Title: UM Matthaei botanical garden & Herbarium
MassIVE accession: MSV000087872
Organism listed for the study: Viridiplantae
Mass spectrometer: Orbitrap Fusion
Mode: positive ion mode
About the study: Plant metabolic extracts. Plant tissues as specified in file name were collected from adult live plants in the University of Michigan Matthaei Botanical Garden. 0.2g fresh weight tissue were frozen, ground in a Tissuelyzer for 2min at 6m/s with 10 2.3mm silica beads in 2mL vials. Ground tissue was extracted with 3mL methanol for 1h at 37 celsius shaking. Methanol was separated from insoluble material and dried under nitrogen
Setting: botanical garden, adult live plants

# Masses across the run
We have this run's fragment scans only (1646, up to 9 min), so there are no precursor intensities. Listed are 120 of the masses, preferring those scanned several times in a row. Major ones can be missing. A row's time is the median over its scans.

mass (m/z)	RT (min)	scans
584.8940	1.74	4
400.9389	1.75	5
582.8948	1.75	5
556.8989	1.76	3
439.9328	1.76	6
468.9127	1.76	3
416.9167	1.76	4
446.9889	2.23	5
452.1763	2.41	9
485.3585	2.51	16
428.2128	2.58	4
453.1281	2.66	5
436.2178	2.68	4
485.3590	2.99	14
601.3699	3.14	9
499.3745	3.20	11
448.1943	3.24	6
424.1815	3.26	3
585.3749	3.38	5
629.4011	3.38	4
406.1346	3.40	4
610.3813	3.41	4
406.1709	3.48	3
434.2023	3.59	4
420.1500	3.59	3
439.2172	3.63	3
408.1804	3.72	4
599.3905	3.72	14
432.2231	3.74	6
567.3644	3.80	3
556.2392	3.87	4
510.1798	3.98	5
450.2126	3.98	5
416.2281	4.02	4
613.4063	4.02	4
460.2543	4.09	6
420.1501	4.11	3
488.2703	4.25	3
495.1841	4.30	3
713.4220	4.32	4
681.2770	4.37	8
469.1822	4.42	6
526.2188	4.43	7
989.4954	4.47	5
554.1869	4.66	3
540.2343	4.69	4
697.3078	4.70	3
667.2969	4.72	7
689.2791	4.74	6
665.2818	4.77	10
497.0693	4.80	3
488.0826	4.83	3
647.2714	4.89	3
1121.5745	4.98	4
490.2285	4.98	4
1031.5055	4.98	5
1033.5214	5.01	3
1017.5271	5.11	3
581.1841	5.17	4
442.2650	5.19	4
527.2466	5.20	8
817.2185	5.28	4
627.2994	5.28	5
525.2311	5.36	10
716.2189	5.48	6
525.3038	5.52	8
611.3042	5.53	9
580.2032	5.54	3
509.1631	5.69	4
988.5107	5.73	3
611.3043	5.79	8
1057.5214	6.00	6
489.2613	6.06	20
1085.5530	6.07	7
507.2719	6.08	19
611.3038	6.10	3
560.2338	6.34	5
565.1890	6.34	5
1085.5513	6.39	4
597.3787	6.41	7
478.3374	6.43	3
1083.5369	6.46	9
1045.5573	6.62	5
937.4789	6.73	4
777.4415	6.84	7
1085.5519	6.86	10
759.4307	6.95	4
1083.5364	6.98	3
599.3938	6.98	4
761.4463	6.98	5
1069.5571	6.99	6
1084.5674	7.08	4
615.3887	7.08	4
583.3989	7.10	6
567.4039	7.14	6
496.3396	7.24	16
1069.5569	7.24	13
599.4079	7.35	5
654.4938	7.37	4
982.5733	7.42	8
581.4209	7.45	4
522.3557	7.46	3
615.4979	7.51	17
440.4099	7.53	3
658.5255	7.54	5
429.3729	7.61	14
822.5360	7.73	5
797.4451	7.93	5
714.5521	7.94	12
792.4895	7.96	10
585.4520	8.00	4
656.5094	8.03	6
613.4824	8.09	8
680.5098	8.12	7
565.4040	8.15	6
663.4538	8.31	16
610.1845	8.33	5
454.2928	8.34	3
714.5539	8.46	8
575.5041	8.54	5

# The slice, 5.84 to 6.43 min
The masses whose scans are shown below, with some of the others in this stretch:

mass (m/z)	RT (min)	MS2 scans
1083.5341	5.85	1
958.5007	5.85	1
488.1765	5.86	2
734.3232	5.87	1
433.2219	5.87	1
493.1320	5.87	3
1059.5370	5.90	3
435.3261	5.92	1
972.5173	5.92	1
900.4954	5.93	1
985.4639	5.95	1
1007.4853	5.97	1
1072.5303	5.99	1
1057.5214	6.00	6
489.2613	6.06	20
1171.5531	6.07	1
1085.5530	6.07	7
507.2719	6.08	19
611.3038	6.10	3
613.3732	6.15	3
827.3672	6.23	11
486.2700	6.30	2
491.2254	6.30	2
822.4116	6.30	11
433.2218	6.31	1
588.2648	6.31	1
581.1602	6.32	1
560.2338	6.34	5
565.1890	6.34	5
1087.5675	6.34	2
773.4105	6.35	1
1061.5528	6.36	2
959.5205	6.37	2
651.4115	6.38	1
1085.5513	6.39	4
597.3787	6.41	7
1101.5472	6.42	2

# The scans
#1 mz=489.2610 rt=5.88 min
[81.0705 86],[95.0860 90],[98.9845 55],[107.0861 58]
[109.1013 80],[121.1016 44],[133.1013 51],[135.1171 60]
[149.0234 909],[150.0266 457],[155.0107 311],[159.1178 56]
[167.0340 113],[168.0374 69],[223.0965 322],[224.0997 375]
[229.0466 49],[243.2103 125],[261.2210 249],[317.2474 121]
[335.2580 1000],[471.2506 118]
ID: Best ion formula, uncertain: C24H42O8P+. Confidence 0.69.
Peak formulas, by exact mass: 81.0705: C6H9+; 95.0860: C7H11+; 98.9845: H4O4P+; 107.0861: C8H11+; 109.1013: C8H13+; 121.1016: C9H13+; 133.1013: C10H13+; 135.1171: C10H15+; 149.0234: C8H5O3+; 155.0107: C3H8O5P+; 159.1178: C12H15+; 167.0340: C8H7O4+; 223.0965: C12H15O4+; 229.0466: C6H14O7P+; 243.2103: C18H27+; 261.2210: C18H29O+; 317.2474: C21H33O2+; 335.2580: C21H35O3+; 471.2506: C24H40O7P+ (loss of H2O)

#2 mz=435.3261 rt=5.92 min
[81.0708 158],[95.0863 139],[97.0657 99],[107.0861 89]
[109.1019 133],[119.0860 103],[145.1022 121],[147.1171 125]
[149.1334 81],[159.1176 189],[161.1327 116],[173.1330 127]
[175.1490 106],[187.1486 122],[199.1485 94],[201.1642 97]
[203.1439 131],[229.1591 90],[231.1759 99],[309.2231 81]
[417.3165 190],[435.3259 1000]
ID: The ion is C30H43O2+. Confidence 1.00. Likely class: Prenol lipids. Possibly formed in the source.
Peak formulas, by exact mass: 81.0708: C6H9+; 95.0863: C7H11+; 97.0657: C6H9O+; 107.0861: C8H11+; 109.1019: C8H13+; 119.0860: C9H11+; 145.1022: C11H13+; 147.1171: C11H15+; 149.1334: C11H17+; 159.1176: C12H15+; 161.1327: C12H17+; 173.1330: C13H17+; 175.1490: C13H19+; 187.1486: C14H19+; 199.1485: C15H19+; 201.1642: C15H21+; 203.1439: C14H19O+; 229.1591: C16H21O+; 417.3165: C30H41O+ (loss of H2O); 435.3259: C30H43O2+ precursor

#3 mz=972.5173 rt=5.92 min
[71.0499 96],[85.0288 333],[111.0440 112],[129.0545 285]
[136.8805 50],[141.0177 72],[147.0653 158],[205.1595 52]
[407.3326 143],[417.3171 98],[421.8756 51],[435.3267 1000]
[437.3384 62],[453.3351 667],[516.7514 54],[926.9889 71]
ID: Ion C48H78NO19+, likely [M+NH4]+ of C48H74O19; structure open. Confidence 0.91.
Peak formulas, by exact mass: 71.0499: C4H7O+; 85.0288: C4H5O2+; 111.0440: C6H7O2+; 129.0545: C6H9O3+; 141.0177: C6H5O4+; 147.0653: C6H11O4+; 205.1595: C14H21O+; 407.3326: C29H43O+; 417.3171: C30H41O+; 435.3267: C30H43O2+
Candidates for C48H74O19 [M+NH4]+, with the chance of each: Dumortierinoside A, CC1OC(OC2C(OC3C(OC4CCC5(C)C(CCC6(C)C5CC=C5C7CC(C)(C)CC(O)C78CC(OC8=O)C56C)C4(C)C)OC(C(=O)O)C(O)C3O)OC(CO)C(O)C2O)C(O)C(O)C1O: 0.05; CC1OC(OC2C(O)C(C(=O)O)OC(OC3CCC4(C)C(CCC5(C)C4CC=C4C6CC(C)(C)CCC6(C(=O)O)CCC45C)C3(C)C=O)C2OC2OC(CO)C(O)C(O)C2O)C(O)C(O)C1O: 0.05; something else: 0.90

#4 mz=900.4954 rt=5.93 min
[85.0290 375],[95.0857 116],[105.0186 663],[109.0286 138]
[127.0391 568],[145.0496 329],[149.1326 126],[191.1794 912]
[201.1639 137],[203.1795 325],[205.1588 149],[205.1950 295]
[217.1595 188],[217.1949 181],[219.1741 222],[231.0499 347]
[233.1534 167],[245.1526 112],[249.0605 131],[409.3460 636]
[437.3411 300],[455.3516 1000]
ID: Ion C45H74NO17+, likely [M+NH4]+ of C45H70O17; structure open. Confidence 0.94. Likely class: Prenol lipids.
Peak formulas, by exact mass: 85.0290: C4H5O2+; 95.0857: C7H11+; 105.0186: C3H5O4+; 109.0286: C6H5O2+; 127.0391: C6H7O3+; 145.0496: C6H9O4+; 149.1326: C11H17+; 191.1794: C14H23+; 201.1639: C15H21+; 203.1795: C15H23+; 205.1588: C14H21O+; 205.1950: C15H25+; 217.1595: C15H21O+; 217.1949: C16H25+; 219.1741: C15H23O+; 231.0499: C9H11O7+; 233.1534: C15H21O2+; 249.0605: C9H13O8+; 409.3460: C29H45O+; 437.3411: C30H45O2+; 455.3516: C30H47O3+

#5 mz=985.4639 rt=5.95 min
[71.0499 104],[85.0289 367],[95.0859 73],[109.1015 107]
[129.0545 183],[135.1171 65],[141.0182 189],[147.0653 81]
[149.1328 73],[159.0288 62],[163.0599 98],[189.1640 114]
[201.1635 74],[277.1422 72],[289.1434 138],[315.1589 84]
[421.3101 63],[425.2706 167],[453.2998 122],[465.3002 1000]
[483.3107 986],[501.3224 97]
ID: Ion C48H73O21+, likely [M+H]+ of C48H72O21; structure open. Confidence 0.97. Likely class: Prenol lipids.
Peak formulas, by exact mass: 71.0499: C4H7O+; 85.0289: C4H5O2+; 95.0859: C7H11+; 109.1015: C8H13+; 129.0545: C6H9O3+; 135.1171: C10H15+; 141.0182: C6H5O4+; 147.0653: C6H11O4+; 149.1328: C11H17+; 159.0288: C6H7O5+; 163.0599: C6H11O5+; 189.1640: C14H21+; 201.1635: C15H21+; 289.1434: C17H21O4+; 315.1589: C19H23O4+; 421.3101: C29H41O2+; 425.2706: C27H37O4+; 453.2998: C29H41O4+; 465.3002: C30H41O4+; 483.3107: C30H43O5+; 501.3224: C30H45O6+

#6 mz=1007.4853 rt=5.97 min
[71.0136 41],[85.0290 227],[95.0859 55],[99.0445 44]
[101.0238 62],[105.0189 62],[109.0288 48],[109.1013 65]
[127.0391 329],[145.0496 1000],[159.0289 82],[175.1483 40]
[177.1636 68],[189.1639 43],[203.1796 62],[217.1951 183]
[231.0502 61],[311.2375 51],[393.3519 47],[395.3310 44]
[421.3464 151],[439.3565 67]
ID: Ion C49H76NaO20+, likely [M+Na]+ of C49H76O20; structure open. Another ion of the same compound would help confirm this. Confidence 0.71.
Peak formulas, by exact mass: 71.0136: C3H3O2+; 85.0290: C4H5O2+; 95.0859: C7H11+; 99.0445: C5H7O2+; 101.0238: C4H5O3+; 105.0189: C3H5O4+; 109.0288: C6H5O2+; 109.1013: C8H13+; 127.0391: C6H7O3+; 145.0496: C6H9O4+; 159.0289: C6H7O5+; 175.1483: C13H19+; 177.1636: C13H21+; 189.1639: C14H21+; 203.1796: C15H23+; 217.1951: C16H25+; 231.0502: C9H11O7+; 311.2375: C22H31O+; 393.3519: C29H45+; 395.3310: C28H43O+

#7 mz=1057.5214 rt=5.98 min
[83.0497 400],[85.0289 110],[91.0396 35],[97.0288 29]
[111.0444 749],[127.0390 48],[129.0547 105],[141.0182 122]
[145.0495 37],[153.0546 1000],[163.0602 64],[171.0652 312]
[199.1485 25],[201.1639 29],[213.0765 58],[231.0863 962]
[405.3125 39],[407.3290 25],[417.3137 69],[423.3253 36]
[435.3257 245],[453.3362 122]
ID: The ion is C52H81O22+. Confidence 0.99.
Peak formulas, by exact mass: 83.0497: C5H7O+; 85.0289: C4H5O2+; 111.0444: C6H7O2+; 127.0390: C6H7O3+; 129.0547: C6H9O3+; 141.0182: C6H5O4+; 153.0546: C8H9O3+; 163.0602: C6H11O5+; 171.0652: C8H11O4+; 213.0765: C10H13O5+; 231.0863: C10H15O6+; 435.3257: C30H43O2+; 453.3362: C30H45O3+

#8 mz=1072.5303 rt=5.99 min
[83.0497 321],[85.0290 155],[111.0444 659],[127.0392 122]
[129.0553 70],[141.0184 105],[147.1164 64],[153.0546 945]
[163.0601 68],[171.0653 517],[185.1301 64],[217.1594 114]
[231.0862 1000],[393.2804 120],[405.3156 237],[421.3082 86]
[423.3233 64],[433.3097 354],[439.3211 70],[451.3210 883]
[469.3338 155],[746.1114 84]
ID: Low-mass fragments fit 153.0546 C8H9O3+, 147.1164 C11H15+, 141.0184 C6H5O4+, 129.0553 C6H9O3+, 127.0392 C6H7O3+, 111.0444 C6H7O2+, 85.0290 C4H5O2+, 83.0497 C5H7O+.

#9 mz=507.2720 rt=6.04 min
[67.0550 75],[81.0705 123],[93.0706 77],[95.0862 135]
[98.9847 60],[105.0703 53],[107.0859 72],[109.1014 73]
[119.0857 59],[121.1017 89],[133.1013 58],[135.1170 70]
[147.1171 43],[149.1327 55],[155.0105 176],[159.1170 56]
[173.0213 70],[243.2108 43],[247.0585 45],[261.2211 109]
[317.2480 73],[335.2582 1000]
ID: Probably LPG 18:3, C24H43O9P, as [M+H]+. Confidence 0.89.
Peak formulas, by exact mass: 67.0550: C5H7+; 81.0705: C6H9+; 93.0706: C7H9+; 95.0862: C7H11+; 98.9847: H4O4P+; 105.0703: C8H9+; 107.0859: C8H11+; 109.1014: C8H13+; 119.0857: C9H11+; 121.1017: C9H13+; 133.1013: C10H13+; 135.1170: C10H15+; 147.1171: C11H15+; 149.1327: C11H17+; 155.0105: C3H8O5P+; 159.1170: C12H15+; 173.0213: C3H10O6P+; 243.2108: C18H27+; 247.0585: C6H16O8P+; 261.2211: C18H29O+; 317.2480: C21H33O2+; 335.2582: C21H35O3+

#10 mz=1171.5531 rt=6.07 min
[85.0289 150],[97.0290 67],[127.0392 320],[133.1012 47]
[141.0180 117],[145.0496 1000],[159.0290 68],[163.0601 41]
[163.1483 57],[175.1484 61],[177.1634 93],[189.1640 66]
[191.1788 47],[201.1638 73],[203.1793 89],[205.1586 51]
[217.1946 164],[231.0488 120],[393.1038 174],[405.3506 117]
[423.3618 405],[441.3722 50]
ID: Ion C55H88NaO25+, likely [M+Na]+ of C55H88O25; structure open. Confidence 0.84. Likely class: Prenol lipids. Another ion of the same compound would help confirm this.
Peak formulas, by exact mass: 85.0289: C4H5O2+; 97.0290: C5H5O2+; 127.0392: C6H7O3+; 133.1012: C10H13+; 141.0180: C6H5O4+; 145.0496: C6H9O4+; 159.0290: C6H7O5+; 163.0601: C6H11O5+; 163.1483: C12H19+; 175.1484: C13H19+; 177.1634: C13H21+; 189.1640: C14H21+; 191.1788: C14H23+; 201.1638: C15H21+; 203.1793: C15H23+; 205.1586: C14H21O+; 217.1946: C16H25+; 231.0488: C7H12NaO7+; 393.1038: C15H21O12+

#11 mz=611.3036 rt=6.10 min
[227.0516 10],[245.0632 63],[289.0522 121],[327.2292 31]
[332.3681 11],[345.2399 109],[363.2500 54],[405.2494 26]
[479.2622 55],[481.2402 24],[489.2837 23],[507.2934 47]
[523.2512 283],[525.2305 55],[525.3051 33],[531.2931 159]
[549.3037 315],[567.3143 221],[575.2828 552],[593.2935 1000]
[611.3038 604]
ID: Ion C29H48NaO12+, likely [M+Na]+ of C29H48O12; structure open. Confidence 0.96. Likely class: Prenol lipids.
Peak formulas, by exact mass: 245.0632: C8H14NaO7+; 345.2399: C20H34NaO3+; 363.2500: C20H36NaO4+; 479.2622: C24H40NaO8+; 507.2934: C26H44NaO8+; 523.2512: C25H40NaO10+ (loss of C4H8O2); 525.2305: C24H38NaO11+ (loss of C5H10O); 531.2931: C28H44NaO8+ (loss of CH4O4); 549.3037: C28H46NaO9+ (loss of CH2O3); 567.3143: C28H48NaO10+ (loss of CO2); 593.2935: C29H46NaO11+ (loss of H2O); 611.3038: C29H48NaO12+ precursor

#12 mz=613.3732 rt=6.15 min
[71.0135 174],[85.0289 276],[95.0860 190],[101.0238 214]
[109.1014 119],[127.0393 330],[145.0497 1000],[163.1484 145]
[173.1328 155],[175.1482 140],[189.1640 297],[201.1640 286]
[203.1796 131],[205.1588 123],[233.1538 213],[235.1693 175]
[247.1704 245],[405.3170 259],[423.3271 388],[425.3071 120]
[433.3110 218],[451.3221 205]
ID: Best ion formula, uncertain: C36H53O8+. Confidence 0.77.
Peak formulas, by exact mass: 71.0135: C3H3O2+; 85.0289: C4H5O2+; 95.0860: C7H11+; 101.0238: C4H5O3+; 109.1014: C8H13+; 127.0393: C6H7O3+; 145.0497: C6H9O4+; 163.1484: C12H19+; 173.1328: C13H17+; 175.1482: C13H19+; 189.1640: C14H21+; 201.1640: C15H21+; 203.1796: C15H23+; 205.1588: C14H21O+; 233.1538: C15H21O2+; 235.1693: C15H23O2+; 247.1704: C16H23O2+; 405.3170: C29H41O+; 423.3271: C29H43O2+; 425.3071: C28H41O3+; 433.3110: C30H41O2+; 451.3221: C30H43O3+

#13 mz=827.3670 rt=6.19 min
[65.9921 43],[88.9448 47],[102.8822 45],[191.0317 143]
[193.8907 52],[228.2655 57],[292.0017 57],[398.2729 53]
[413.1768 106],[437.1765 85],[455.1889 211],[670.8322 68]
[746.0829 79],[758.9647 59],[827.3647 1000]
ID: The ion is C38H60NaO18+. Confidence 0.94.
Peak formulas, by exact mass: 191.0317: C8H8NaO4+; 413.1768: C27H25O4+; 437.1765: C29H25O4+; 455.1889: C20H32NaO10+; 827.3647: C38H60NaO18+ precursor

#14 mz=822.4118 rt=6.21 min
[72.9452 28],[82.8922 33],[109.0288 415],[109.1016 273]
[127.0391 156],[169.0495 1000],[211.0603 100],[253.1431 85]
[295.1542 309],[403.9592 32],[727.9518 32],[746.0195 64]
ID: Ion C38H64NO18+, likely [M+NH4]+ of C38H60O18; structure open. Confidence 0.92.
Peak formulas, by exact mass: 109.0288: C6H5O2+; 109.1016: C8H13+; 127.0391: C6H7O3+; 169.0495: C8H9O4+; 211.0603: C10H11O5+; 253.1431: C14H21O4+; 295.1542: C16H23O5+

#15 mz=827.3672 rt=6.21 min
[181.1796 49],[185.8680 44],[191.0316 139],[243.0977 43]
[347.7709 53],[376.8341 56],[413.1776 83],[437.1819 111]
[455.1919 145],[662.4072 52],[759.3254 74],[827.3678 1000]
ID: The ion is C38H60NaO18+. Confidence 0.94.
Peak formulas, by exact mass: 191.0316: C8H8NaO4+; 413.1776: C18H30NaO9+; 437.1819: C22H29O9+; 455.1919: C22H31O10+; 827.3678: C38H60NaO18+ precursor

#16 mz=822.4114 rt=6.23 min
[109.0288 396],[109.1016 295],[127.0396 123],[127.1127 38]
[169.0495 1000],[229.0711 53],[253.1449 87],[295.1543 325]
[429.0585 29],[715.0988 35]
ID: Ion C38H64NO18+, likely [M+NH4]+ of C38H60O18; structure open. Confidence 0.93.
Peak formulas, by exact mass: 109.0288: C6H5O2+; 109.1016: C8H13+; 127.0396: C6H7O3+; 169.0495: C8H9O4+; 229.0711: C10H13O6+; 295.1543: C16H23O5+

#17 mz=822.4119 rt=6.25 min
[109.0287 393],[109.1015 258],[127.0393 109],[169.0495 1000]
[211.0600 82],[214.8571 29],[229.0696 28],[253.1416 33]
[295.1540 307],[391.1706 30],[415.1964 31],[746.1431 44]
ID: Ion C38H64NO18+, likely [M+NH4]+ of C38H60O18; structure open. Confidence 0.93.
Peak formulas, by exact mass: 109.0287: C6H5O2+; 109.1015: C8H13+; 127.0393: C6H7O3+; 169.0495: C8H9O4+; 211.0600: C10H11O5+; 295.1540: C16H23O5+

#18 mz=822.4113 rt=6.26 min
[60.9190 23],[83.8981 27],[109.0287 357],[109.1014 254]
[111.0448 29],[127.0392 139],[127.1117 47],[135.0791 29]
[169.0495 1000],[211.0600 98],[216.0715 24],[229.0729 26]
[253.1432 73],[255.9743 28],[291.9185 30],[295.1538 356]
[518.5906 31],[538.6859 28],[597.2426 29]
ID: Ion C38H64NO18+, likely [M+NH4]+ of C38H60O18; structure open. Confidence 0.92.
Peak formulas, by exact mass: 109.0287: C6H5O2+; 109.1014: C8H13+; 127.0392: C6H7O3+; 127.1117: C8H15O+; 169.0495: C8H9O4+; 211.0600: C10H11O5+; 253.1432: C14H21O4+; 295.1538: C16H23O5+

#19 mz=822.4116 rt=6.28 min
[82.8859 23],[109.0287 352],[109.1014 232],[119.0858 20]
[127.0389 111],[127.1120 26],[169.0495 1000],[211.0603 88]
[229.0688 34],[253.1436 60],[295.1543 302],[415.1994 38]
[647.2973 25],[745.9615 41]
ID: Ion C38H64NO18+, likely [M+NH4]+ of C38H60O18; structure open. Confidence 0.93.
Peak formulas, by exact mass: 109.0287: C6H5O2+; 109.1014: C8H13+; 127.0389: C6H7O3+; 169.0495: C8H9O4+; 211.0603: C10H11O5+; 253.1436: C14H21O4+; 295.1543: C16H23O5+

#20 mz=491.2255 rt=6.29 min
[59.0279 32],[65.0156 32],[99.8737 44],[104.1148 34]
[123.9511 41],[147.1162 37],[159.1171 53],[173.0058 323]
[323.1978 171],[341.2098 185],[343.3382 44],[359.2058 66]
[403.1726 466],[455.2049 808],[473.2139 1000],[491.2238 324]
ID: Ion C24H36NaO9+, likely [M+Na]+ of C24H36O9; structure open. Confidence 0.78.
Peak formulas, by exact mass: 159.1171: C12H15+; 173.0058: C4H6NaO6+; 323.1978: C20H28NaO2+; 341.2098: C20H30NaO3+; 403.1726: C20H28NaO7+ (loss of C4H8O2); 473.2139: C24H34NaO8+ (loss of H2O); 491.2238: C24H36NaO9+ precursor

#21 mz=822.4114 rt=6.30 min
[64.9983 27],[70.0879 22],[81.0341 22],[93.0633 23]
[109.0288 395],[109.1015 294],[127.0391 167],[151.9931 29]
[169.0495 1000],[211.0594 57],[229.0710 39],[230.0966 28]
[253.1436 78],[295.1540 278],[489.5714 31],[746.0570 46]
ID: Ion C38H64NO18+, likely [M+NH4]+ of C38H60O18; structure open. Confidence 0.92.
Peak formulas, by exact mass: 109.0288: C6H5O2+; 109.1015: C8H13+; 127.0391: C6H7O3+; 169.0495: C8H9O4+; 253.1436: C14H21O4+; 295.1540: C16H23O5+

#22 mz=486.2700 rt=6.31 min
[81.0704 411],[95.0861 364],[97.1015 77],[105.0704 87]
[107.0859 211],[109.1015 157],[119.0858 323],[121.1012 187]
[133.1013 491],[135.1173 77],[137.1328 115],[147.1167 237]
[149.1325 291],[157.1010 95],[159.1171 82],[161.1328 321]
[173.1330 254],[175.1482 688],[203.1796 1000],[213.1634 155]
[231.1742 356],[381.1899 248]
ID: Appears at about the same time as scan 20, and together they fit one molecule, C24H36O9, as [M+Na]+ there and [M+NH4]+ here. So this ion is probably C24H40NO9+.
Peak formulas, by exact mass: 81.0704: C6H9+; 95.0861: C7H11+; 97.1015: C7H13+; 105.0704: C8H9+; 107.0859: C8H11+; 109.1015: C8H13+; 119.0858: C9H11+; 121.1012: C9H13+; 133.1013: C10H13+; 135.1173: C10H15+; 137.1328: C10H17+; 147.1167: C11H15+; 149.1325: C11H17+; 157.1010: C12H13+; 159.1171: C12H15+; 161.1328: C12H17+; 173.1330: C13H17+; 175.1482: C13H19+; 203.1796: C15H23+; 213.1634: C16H21+; 231.1742: C16H23O+; 381.1899: C20H29O7+
Candidates for C24H36O9 [M+NH4]+, with the chance of each: Cryptoporic acid P, C=C1CCC2C(C)(COC(C)=O)CCCC2(C)C1COC(C(=O)O)C(CC(=O)O)C(=O)OC: 0.18; something else: 0.82

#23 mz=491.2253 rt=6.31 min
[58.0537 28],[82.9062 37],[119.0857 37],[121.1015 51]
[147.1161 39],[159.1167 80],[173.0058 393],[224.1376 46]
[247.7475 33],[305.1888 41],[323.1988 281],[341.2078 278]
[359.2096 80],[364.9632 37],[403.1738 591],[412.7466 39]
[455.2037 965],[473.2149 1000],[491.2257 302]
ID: Ion C24H36NaO9+, likely [M+Na]+ of C24H36O9; structure open. Confidence 0.78.
Peak formulas, by exact mass: 121.1015: C9H13+; 159.1167: C12H15+; 173.0058: C4H6NaO6+; 305.1888: C20H26NaO+; 323.1988: C20H28NaO2+; 403.1738: C20H28NaO7+ (loss of C4H8O2); 473.2149: C24H34NaO8+ (loss of H2O); 491.2257: C24H36NaO9+ precursor

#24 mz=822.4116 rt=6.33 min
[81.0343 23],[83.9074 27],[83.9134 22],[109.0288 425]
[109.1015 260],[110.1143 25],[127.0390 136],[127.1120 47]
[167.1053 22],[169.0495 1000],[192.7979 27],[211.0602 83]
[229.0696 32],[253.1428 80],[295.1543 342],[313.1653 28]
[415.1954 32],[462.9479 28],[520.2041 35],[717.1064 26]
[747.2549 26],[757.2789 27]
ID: Ion C38H64NO18+, likely [M+NH4]+ of C38H60O18; structure open. Confidence 0.92.
Peak formulas, by exact mass: 109.0288: C6H5O2+; 109.1015: C8H13+; 127.0390: C6H7O3+; 127.1120: C8H15O+; 169.0495: C8H9O4+; 211.0602: C10H11O5+; 253.1428: C14H21O4+; 295.1543: C16H23O5+

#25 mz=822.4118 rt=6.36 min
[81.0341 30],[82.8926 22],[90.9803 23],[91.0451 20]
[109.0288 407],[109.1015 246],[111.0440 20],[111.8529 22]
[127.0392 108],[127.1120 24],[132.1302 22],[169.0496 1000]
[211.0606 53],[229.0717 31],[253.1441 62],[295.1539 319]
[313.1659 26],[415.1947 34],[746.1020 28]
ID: Ion C38H64NO18+, likely [M+NH4]+ of C38H60O18; structure open. Confidence 0.93.
Peak formulas, by exact mass: 109.0288: C6H5O2+; 109.1015: C8H13+; 127.0392: C6H7O3+; 169.0496: C8H9O4+; 211.0606: C10H11O5+; 253.1441: C14H21O4+; 295.1539: C16H23O5+

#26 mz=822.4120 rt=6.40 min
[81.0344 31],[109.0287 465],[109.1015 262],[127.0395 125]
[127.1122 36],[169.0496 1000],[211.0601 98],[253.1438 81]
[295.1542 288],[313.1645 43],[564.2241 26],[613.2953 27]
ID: Ion C38H64NO18+, likely [M+NH4]+ of C38H60O18; structure open. Confidence 0.93.
Peak formulas, by exact mass: 109.0287: C6H5O2+; 109.1015: C8H13+; 127.0395: C6H7O3+; 169.0496: C8H9O4+; 211.0601: C10H11O5+; 253.1438: C14H21O4+; 295.1542: C16H23O5+; 313.1645: C16H25O6+

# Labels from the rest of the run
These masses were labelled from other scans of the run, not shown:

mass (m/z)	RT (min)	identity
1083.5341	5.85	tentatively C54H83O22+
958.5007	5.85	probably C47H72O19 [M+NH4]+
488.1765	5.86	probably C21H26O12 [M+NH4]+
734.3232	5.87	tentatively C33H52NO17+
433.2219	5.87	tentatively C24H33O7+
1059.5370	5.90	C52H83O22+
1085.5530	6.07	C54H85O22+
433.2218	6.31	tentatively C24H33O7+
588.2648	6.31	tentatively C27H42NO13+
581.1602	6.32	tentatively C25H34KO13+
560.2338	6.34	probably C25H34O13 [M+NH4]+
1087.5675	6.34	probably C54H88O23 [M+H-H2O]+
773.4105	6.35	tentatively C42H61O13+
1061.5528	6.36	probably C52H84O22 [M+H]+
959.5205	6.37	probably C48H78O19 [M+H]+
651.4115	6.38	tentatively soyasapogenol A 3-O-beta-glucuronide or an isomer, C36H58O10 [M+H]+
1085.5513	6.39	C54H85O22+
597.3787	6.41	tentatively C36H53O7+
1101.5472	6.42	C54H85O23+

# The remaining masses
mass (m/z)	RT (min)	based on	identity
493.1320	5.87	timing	probably [M+Na]+ of the molecule that gives 488.1765 (C21H26O12)
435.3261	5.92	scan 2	C30H43O2+
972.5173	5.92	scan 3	probably C48H74O19 [M+NH4]+
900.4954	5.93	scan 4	probably C45H70O17 [M+NH4]+
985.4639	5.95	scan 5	probably C48H72O21 [M+H]+
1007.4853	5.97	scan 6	probably C49H76O20 [M+Na]+
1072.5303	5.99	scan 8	unknown
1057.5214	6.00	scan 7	C52H81O22+
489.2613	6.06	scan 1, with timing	probably [M+H-H2O]+ of the molecule that gives 507.2719 (likely LPG 18:3)
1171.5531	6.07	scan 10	probably C55H88O25 [M+Na]+
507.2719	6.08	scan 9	likely LPG 18:3, C24H43O9P [M+H]+
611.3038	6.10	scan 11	probably C29H48O12 [M+Na]+
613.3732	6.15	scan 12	tentatively C36H53O8+
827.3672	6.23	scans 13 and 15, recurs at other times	C38H60NaO18+ (perhaps background, or a peak's tail)
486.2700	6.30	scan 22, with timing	probably [M+NH4]+ of the molecule that gives 491.2254 (C24H36O9)
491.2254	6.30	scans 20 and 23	probably C24H36O9 [M+Na]+
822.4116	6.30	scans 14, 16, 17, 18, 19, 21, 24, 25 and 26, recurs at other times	probably C38H60O18 [M+NH4]+ (perhaps background, or a peak's tail)
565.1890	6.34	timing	probably [M+Na]+ of the molecule that gives 560.2338 (C25H34O13)

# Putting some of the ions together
- At 5.86 min, 2 masses probably come from one molecule, C21H26O12: 488.1765 [M+NH4]+ and 493.1320 [M+Na]+.
- At 6.08 min, 2 masses probably come from one molecule, likely LPG 18:3 (C24H43O9P): 507.2719 [M+H]+ and 489.2613 [M+H-H2O]+.
- At 6.30 min, 2 masses probably come from one molecule, C24H36O9: 491.2254 [M+Na]+ and 486.2700 [M+NH4]+.
- At 6.34 min, 2 masses probably come from one molecule, C25H34O13: 560.2338 [M+NH4]+ and 565.1890 [M+Na]+.